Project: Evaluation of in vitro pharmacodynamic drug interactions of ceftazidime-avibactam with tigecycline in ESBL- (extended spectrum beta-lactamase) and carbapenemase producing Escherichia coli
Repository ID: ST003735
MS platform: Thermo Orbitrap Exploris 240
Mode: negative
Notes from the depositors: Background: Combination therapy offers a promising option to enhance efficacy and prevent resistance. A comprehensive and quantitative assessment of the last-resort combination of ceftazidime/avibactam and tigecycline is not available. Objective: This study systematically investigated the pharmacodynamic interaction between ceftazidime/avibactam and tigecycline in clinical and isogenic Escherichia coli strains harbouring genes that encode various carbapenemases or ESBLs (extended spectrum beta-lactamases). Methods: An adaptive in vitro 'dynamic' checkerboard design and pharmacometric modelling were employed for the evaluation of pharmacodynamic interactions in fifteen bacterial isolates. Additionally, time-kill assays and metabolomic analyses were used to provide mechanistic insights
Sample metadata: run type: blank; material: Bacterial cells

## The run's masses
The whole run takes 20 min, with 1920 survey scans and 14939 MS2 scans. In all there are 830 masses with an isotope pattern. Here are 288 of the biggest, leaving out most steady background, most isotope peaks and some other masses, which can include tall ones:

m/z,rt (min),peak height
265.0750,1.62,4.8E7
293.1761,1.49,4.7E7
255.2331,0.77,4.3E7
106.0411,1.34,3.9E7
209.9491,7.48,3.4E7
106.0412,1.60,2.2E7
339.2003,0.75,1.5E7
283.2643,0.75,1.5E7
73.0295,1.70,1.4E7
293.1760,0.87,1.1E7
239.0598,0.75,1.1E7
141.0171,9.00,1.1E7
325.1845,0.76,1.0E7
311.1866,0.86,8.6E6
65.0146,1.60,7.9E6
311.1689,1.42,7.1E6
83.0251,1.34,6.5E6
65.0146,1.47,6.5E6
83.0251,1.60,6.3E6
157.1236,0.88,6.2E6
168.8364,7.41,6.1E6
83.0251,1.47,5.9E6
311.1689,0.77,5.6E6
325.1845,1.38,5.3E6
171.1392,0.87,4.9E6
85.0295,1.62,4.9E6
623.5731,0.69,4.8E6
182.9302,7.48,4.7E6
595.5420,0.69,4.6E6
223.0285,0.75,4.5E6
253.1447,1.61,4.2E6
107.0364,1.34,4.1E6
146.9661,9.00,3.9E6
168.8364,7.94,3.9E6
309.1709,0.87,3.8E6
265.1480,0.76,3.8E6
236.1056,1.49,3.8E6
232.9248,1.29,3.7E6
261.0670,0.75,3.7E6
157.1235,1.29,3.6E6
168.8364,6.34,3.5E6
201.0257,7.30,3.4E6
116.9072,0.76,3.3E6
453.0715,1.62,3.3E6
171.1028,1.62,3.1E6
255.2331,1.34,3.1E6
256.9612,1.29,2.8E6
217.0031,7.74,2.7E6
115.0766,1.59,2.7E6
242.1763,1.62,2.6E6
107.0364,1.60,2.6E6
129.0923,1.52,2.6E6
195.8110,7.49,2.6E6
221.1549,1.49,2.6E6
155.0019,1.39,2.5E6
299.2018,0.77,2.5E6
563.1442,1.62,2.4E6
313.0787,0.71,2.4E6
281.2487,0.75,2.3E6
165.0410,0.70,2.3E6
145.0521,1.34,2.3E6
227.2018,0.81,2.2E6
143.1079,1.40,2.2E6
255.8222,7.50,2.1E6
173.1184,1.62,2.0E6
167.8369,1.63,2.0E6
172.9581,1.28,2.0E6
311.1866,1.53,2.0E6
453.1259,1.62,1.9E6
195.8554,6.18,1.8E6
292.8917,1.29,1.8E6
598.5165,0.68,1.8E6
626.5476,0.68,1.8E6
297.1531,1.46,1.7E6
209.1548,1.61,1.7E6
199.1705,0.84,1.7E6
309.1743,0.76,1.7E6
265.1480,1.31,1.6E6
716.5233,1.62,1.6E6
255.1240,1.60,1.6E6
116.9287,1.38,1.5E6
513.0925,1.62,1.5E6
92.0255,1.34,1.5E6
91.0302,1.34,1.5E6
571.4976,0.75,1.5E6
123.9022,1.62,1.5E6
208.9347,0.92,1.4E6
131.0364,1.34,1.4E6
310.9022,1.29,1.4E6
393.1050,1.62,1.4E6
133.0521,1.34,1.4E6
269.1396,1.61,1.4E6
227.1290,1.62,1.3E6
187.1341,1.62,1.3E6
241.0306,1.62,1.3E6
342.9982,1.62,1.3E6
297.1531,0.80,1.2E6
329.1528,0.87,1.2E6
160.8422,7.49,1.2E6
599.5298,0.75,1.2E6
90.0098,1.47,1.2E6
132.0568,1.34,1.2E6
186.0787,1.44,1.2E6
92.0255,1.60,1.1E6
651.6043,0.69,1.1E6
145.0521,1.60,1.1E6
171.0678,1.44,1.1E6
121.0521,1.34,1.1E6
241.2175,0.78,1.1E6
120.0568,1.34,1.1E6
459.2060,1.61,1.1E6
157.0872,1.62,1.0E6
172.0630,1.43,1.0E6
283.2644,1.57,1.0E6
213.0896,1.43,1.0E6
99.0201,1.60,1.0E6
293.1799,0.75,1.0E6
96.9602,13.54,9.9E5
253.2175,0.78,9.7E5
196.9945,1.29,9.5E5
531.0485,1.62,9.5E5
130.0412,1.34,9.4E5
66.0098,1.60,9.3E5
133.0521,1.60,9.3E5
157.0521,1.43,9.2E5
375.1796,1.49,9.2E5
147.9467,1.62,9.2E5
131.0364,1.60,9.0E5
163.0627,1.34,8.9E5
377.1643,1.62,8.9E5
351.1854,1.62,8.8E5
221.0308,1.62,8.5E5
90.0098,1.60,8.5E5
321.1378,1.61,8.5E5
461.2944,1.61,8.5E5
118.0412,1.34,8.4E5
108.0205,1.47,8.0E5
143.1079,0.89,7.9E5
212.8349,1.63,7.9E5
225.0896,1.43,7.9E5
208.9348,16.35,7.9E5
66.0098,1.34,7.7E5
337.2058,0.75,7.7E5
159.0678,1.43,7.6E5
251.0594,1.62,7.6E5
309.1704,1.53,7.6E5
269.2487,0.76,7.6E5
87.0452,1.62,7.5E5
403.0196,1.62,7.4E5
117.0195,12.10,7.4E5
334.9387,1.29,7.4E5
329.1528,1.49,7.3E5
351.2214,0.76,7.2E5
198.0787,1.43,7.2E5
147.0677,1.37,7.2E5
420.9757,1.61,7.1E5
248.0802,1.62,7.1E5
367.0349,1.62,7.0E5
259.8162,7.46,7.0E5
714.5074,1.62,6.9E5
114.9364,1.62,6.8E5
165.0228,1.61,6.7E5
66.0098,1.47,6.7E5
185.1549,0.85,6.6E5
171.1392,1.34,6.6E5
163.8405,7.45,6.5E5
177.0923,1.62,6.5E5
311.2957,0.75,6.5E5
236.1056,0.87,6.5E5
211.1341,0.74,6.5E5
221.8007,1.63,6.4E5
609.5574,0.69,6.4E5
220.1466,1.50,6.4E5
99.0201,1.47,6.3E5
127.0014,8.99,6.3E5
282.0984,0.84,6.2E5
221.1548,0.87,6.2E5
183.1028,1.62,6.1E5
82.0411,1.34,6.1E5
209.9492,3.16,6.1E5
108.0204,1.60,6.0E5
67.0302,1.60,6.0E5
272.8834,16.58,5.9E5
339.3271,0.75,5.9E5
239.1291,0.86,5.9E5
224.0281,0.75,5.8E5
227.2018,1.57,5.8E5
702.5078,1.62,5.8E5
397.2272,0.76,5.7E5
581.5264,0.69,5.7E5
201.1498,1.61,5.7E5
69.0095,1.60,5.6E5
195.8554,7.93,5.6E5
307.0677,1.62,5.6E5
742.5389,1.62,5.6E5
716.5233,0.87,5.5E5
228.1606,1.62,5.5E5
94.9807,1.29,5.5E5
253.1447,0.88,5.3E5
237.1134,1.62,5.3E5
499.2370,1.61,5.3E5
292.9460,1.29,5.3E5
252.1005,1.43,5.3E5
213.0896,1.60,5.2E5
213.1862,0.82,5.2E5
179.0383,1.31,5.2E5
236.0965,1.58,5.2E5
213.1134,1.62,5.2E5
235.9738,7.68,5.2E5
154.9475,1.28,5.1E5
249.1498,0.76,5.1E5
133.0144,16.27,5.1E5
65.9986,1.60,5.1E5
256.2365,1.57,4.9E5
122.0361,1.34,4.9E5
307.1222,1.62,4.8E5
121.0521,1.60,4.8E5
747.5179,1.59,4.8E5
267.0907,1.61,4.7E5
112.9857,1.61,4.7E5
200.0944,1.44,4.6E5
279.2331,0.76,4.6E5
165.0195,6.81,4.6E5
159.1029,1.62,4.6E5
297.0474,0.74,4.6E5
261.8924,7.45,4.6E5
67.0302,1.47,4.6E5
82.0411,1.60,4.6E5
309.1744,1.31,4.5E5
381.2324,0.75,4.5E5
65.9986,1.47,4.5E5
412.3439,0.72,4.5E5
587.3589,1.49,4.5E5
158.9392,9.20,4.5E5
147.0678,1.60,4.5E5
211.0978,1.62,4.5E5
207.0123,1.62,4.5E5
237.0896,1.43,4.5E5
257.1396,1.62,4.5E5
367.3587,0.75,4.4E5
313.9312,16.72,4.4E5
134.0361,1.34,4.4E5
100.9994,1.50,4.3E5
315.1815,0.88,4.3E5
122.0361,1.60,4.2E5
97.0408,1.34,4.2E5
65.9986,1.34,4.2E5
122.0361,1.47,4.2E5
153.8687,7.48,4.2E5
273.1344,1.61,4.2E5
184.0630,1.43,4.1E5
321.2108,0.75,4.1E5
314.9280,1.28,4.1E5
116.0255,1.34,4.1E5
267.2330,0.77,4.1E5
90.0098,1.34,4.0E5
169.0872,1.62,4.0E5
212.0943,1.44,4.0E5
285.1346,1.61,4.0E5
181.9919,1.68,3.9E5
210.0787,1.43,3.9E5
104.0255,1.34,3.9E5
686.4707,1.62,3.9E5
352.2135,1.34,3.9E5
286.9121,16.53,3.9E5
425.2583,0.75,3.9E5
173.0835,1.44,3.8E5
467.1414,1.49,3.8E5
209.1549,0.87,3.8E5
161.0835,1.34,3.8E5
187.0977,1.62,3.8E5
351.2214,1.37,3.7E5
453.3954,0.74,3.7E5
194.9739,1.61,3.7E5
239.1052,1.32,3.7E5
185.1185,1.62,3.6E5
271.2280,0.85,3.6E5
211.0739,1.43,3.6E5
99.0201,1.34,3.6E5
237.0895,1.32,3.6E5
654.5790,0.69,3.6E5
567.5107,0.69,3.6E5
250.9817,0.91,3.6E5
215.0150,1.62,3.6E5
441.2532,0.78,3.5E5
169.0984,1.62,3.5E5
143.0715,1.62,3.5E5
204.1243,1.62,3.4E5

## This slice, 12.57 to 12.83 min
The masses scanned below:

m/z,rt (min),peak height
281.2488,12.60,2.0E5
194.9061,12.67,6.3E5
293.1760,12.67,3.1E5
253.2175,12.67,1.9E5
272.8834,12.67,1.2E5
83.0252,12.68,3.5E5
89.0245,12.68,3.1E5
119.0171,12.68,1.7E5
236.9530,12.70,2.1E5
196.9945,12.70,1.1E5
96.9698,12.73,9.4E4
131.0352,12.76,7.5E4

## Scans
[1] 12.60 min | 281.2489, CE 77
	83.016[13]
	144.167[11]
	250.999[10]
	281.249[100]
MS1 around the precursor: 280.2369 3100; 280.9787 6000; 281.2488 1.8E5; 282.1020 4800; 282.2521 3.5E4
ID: Composition C18H33O2-; not identified further. This scan alone may not settle the call.

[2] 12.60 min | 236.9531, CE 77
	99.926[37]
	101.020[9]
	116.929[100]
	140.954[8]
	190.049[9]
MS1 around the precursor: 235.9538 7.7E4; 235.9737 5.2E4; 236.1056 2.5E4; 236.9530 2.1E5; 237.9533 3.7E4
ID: Reads as inorganic or metal-containing ion. This scan alone may not settle the call.

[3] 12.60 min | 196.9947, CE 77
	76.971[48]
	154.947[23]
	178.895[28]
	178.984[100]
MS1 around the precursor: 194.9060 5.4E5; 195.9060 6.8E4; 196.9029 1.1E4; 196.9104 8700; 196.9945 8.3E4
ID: Reads as inorganic or metal-containing ion.

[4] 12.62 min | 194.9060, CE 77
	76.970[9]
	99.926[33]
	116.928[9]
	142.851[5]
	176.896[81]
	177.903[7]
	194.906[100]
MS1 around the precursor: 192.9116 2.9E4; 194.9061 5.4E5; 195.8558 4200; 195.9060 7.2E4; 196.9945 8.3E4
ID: Reads as inorganic or metal-containing ion.

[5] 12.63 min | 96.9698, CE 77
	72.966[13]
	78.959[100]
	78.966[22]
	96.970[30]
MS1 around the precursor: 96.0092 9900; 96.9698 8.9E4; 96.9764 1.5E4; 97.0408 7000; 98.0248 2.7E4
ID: Tentative composition CH2ClO3-.
Candidates for CH3ClO3 [M-H]-, with the chance of each: chloromethanetriol, OC(O)(O)Cl 26% | other 74%
Peak formulas, by exact mass: 96.970 = precursor | 78.959 = CClO2- (H2O lost)

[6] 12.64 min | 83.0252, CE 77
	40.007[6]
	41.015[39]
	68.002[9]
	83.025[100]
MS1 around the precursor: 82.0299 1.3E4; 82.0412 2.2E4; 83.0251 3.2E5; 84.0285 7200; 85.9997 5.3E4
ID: Ion C3H3N2O-, likely [M-H]- of C3H4N2O; structure open.
Candidates for C3H4N2O [M-H]-, with the chance of each: N-cyanoacetamide, CC(=O)NC#N 43% | other 57%
Peak formulas, by exact mass: 83.025 = precursor | 68.002 = C2N2O-•

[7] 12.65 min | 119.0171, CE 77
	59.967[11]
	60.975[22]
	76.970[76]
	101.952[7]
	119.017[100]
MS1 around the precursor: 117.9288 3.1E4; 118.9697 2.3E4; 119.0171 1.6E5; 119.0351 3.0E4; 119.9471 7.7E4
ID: Tentative composition C4H7O2S-. Class: Sulfonyls.
Peak formulas, by exact mass: 119.017 = precursor | 76.970 = CHO2S- (C3H6 lost) | 60.975 = CHOS- (C3H6O lost)

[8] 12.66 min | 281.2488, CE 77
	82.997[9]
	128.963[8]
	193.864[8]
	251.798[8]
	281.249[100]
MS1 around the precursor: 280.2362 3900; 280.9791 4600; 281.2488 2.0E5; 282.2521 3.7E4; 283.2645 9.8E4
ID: Composition C18H33O2-; not identified further. This scan alone may not settle the call.

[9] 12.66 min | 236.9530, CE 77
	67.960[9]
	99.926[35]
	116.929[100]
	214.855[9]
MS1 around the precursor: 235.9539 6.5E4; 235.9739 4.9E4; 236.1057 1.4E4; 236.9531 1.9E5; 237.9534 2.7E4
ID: Reads as inorganic or metal-containing ion. This scan alone may not settle the call.

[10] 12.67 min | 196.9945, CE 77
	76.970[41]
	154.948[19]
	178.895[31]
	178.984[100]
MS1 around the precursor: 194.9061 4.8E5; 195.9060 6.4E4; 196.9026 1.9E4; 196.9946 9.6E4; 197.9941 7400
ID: Reads as inorganic or metal-containing ion.

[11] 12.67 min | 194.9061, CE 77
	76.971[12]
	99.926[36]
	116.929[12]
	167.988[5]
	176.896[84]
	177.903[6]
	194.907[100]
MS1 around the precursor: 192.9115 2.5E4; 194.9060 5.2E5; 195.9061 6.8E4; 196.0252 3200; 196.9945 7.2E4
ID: Reads as inorganic or metal-containing ion.

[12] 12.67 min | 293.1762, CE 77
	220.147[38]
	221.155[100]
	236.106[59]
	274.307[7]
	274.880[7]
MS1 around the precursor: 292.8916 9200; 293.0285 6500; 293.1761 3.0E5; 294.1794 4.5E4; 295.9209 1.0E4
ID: Ion C17H25O4-, likely [M-H]- of C17H26O4; structure open.
Candidates for C17H26O4 [M-H]-, with the chance of each: CC(C)(C)C1=CC(O)(CCC(=O)O)C=C(C(C)(C)C)C1=O 36% | CCOC(=O)C1=CC(O)(C(C)(C)C)C(=O)C(C(C)(C)C)=C1 4% | (3,5-ditert-butyl-4-hydroxyphenyl) 3-hydroxypropanoate, CC(C)(C)c1cc(OC(=O)CCO)cc(C(C)(C)C)c1O 4% | other 56%
Peak formulas, by exact mass: 236.106 = C13H16O4-• | 221.155 = C14H21O2- (C3H4O2 lost) | 220.147 = C14H20O2-•

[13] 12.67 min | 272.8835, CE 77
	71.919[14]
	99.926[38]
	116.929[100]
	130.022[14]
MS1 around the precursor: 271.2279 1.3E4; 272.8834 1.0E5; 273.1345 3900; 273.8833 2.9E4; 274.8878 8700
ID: Reads as inorganic or metal-containing ion.

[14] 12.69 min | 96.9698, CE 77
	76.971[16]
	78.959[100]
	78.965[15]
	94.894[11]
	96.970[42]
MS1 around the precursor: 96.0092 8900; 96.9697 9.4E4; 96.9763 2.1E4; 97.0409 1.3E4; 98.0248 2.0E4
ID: Composition CH2ClO3-; not identified further. This scan alone may not settle the call.
Candidates for CH3ClO3 [M-H]-, with the chance of each: chloromethanetriol, OC(O)(O)Cl 30% | other 70%
Peak formulas, by exact mass: 96.970 = precursor | 78.959 = CClO2- (H2O lost)

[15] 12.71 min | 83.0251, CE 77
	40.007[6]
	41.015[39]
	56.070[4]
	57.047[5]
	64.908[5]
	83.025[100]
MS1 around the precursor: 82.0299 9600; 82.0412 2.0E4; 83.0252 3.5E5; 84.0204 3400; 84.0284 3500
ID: Tentative composition C3H3N2O-.

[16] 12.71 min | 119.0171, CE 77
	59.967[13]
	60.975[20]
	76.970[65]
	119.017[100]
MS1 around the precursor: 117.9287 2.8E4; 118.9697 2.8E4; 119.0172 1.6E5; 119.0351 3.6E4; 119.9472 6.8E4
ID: Tentative composition C4H7O2S-. Class: Sulfonyls.
Peak formulas, by exact mass: 119.017 = precursor | 76.970 = CHO2S- (C3H6 lost) | 60.975 = CHOS- (C3H6O lost)

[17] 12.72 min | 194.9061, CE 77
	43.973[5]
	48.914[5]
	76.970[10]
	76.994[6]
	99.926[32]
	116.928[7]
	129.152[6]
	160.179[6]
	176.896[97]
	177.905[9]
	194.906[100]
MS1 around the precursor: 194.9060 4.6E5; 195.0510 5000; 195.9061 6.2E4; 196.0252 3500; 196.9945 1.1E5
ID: Reads as inorganic or metal-containing ion.

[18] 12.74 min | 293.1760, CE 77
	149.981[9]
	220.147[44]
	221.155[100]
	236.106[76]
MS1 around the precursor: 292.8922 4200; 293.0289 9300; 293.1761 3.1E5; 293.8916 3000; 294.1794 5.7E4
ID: Ion C17H25O4-, likely [M-H]- of C17H26O4; structure open.
Candidates for C17H26O4 [M-H]-, with the chance of each: CC(C)(C)C1=CC(O)(CCC(=O)O)C=C(C(C)(C)C)C1=O 36% | CCOC(=O)C1=CC(O)(C(C)(C)C)C(=O)C(C(C)(C)C)=C1 4% | (3,5-ditert-butyl-4-hydroxyphenyl) 3-hydroxypropanoate, CC(C)(C)c1cc(OC(=O)CCO)cc(C(C)(C)C)c1O 4% | other 56%
Peak formulas, by exact mass: 236.106 = C13H16O4-• | 221.155 = C14H21O2- (C3H4O2 lost) | 220.147 = C14H20O2-•

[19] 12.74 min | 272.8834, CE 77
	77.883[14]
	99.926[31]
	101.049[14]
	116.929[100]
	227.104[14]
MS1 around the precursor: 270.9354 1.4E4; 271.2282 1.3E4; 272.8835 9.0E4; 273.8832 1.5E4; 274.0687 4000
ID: Reads as inorganic or metal-containing ion.

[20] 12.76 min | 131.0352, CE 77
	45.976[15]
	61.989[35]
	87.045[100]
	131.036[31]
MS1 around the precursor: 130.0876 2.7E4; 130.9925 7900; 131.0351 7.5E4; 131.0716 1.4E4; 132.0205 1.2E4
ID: Composition C5H7O4-; not identified further.
Peak formulas, by exact mass: 131.036 = precursor | 87.045 = C4H7O2- (CO2 lost)

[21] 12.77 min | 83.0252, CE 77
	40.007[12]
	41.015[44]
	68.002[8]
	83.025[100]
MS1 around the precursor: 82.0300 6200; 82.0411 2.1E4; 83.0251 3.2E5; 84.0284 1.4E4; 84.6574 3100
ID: Ion C3H3N2O-, likely [M-H]- of C3H4N2O; structure open.
Candidates for C3H4N2O [M-H]-, with the chance of each: N-cyanoacetamide, CC(=O)NC#N 43% | other 57%
Peak formulas, by exact mass: 83.025 = precursor | 68.002 = C2N2O-•

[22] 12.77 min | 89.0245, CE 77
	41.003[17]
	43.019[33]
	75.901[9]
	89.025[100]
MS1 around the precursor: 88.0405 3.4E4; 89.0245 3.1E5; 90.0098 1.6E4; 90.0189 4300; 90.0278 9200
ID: Composition C3H5O3-; not identified further. Class: Hydroxy acids and derivatives.
Peak formulas, by exact mass: 89.025 = precursor | 43.019 = C2H3O- (CH2O2 lost) | 41.003 = C2HO- (CH4O2 lost)

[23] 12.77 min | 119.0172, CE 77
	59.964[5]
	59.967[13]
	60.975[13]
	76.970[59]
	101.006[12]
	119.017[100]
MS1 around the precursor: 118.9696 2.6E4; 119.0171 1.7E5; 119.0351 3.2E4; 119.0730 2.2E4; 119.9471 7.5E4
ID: Tentative composition C4H7O2S-.
Peak formulas, by exact mass: 119.017 = precursor | 101.006 = C4H5OS- (H2O lost) | 76.970 = CHO2S- (C3H6 lost) | 60.975 = CHOS- (C3H6O lost)

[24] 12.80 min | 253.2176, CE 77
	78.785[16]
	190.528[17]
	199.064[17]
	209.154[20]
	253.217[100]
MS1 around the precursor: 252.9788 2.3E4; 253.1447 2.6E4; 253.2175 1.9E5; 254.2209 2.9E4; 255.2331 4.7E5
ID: Composition C16H29O2-; not identified further. This scan alone may not settle the call.

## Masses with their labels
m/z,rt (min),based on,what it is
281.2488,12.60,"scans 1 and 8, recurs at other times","probably C18H33O2- (perhaps background, or a peak's tail)"
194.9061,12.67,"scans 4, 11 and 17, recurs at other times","probably an inorganic or metal-containing ion (perhaps background, or a peak's tail)"
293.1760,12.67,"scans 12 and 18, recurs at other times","probably C17H26O4 [M-H]- (perhaps background, or a peak's tail)"
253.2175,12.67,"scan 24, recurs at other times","probably C16H29O2- (perhaps background, or a peak's tail)"
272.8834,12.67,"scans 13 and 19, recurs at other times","probably an inorganic or metal-containing ion (perhaps background, or a peak's tail)"
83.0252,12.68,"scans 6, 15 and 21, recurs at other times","probably C3H4N2O [M-H]- (perhaps background, or a peak's tail)"
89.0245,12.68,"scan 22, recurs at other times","C3H5O3- (perhaps background, or a peak's tail)"
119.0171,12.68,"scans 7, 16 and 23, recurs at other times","tentatively C4H7O2S- (perhaps background, or a peak's tail)"
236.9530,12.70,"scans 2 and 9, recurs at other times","probably an inorganic or metal-containing ion (perhaps background, or a peak's tail)"
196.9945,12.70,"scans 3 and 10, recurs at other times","probably an inorganic or metal-containing ion (perhaps background, or a peak's tail)"
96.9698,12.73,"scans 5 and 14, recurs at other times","tentatively CH2ClO3- (perhaps background, or a peak's tail)"
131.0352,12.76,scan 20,C5H7O4-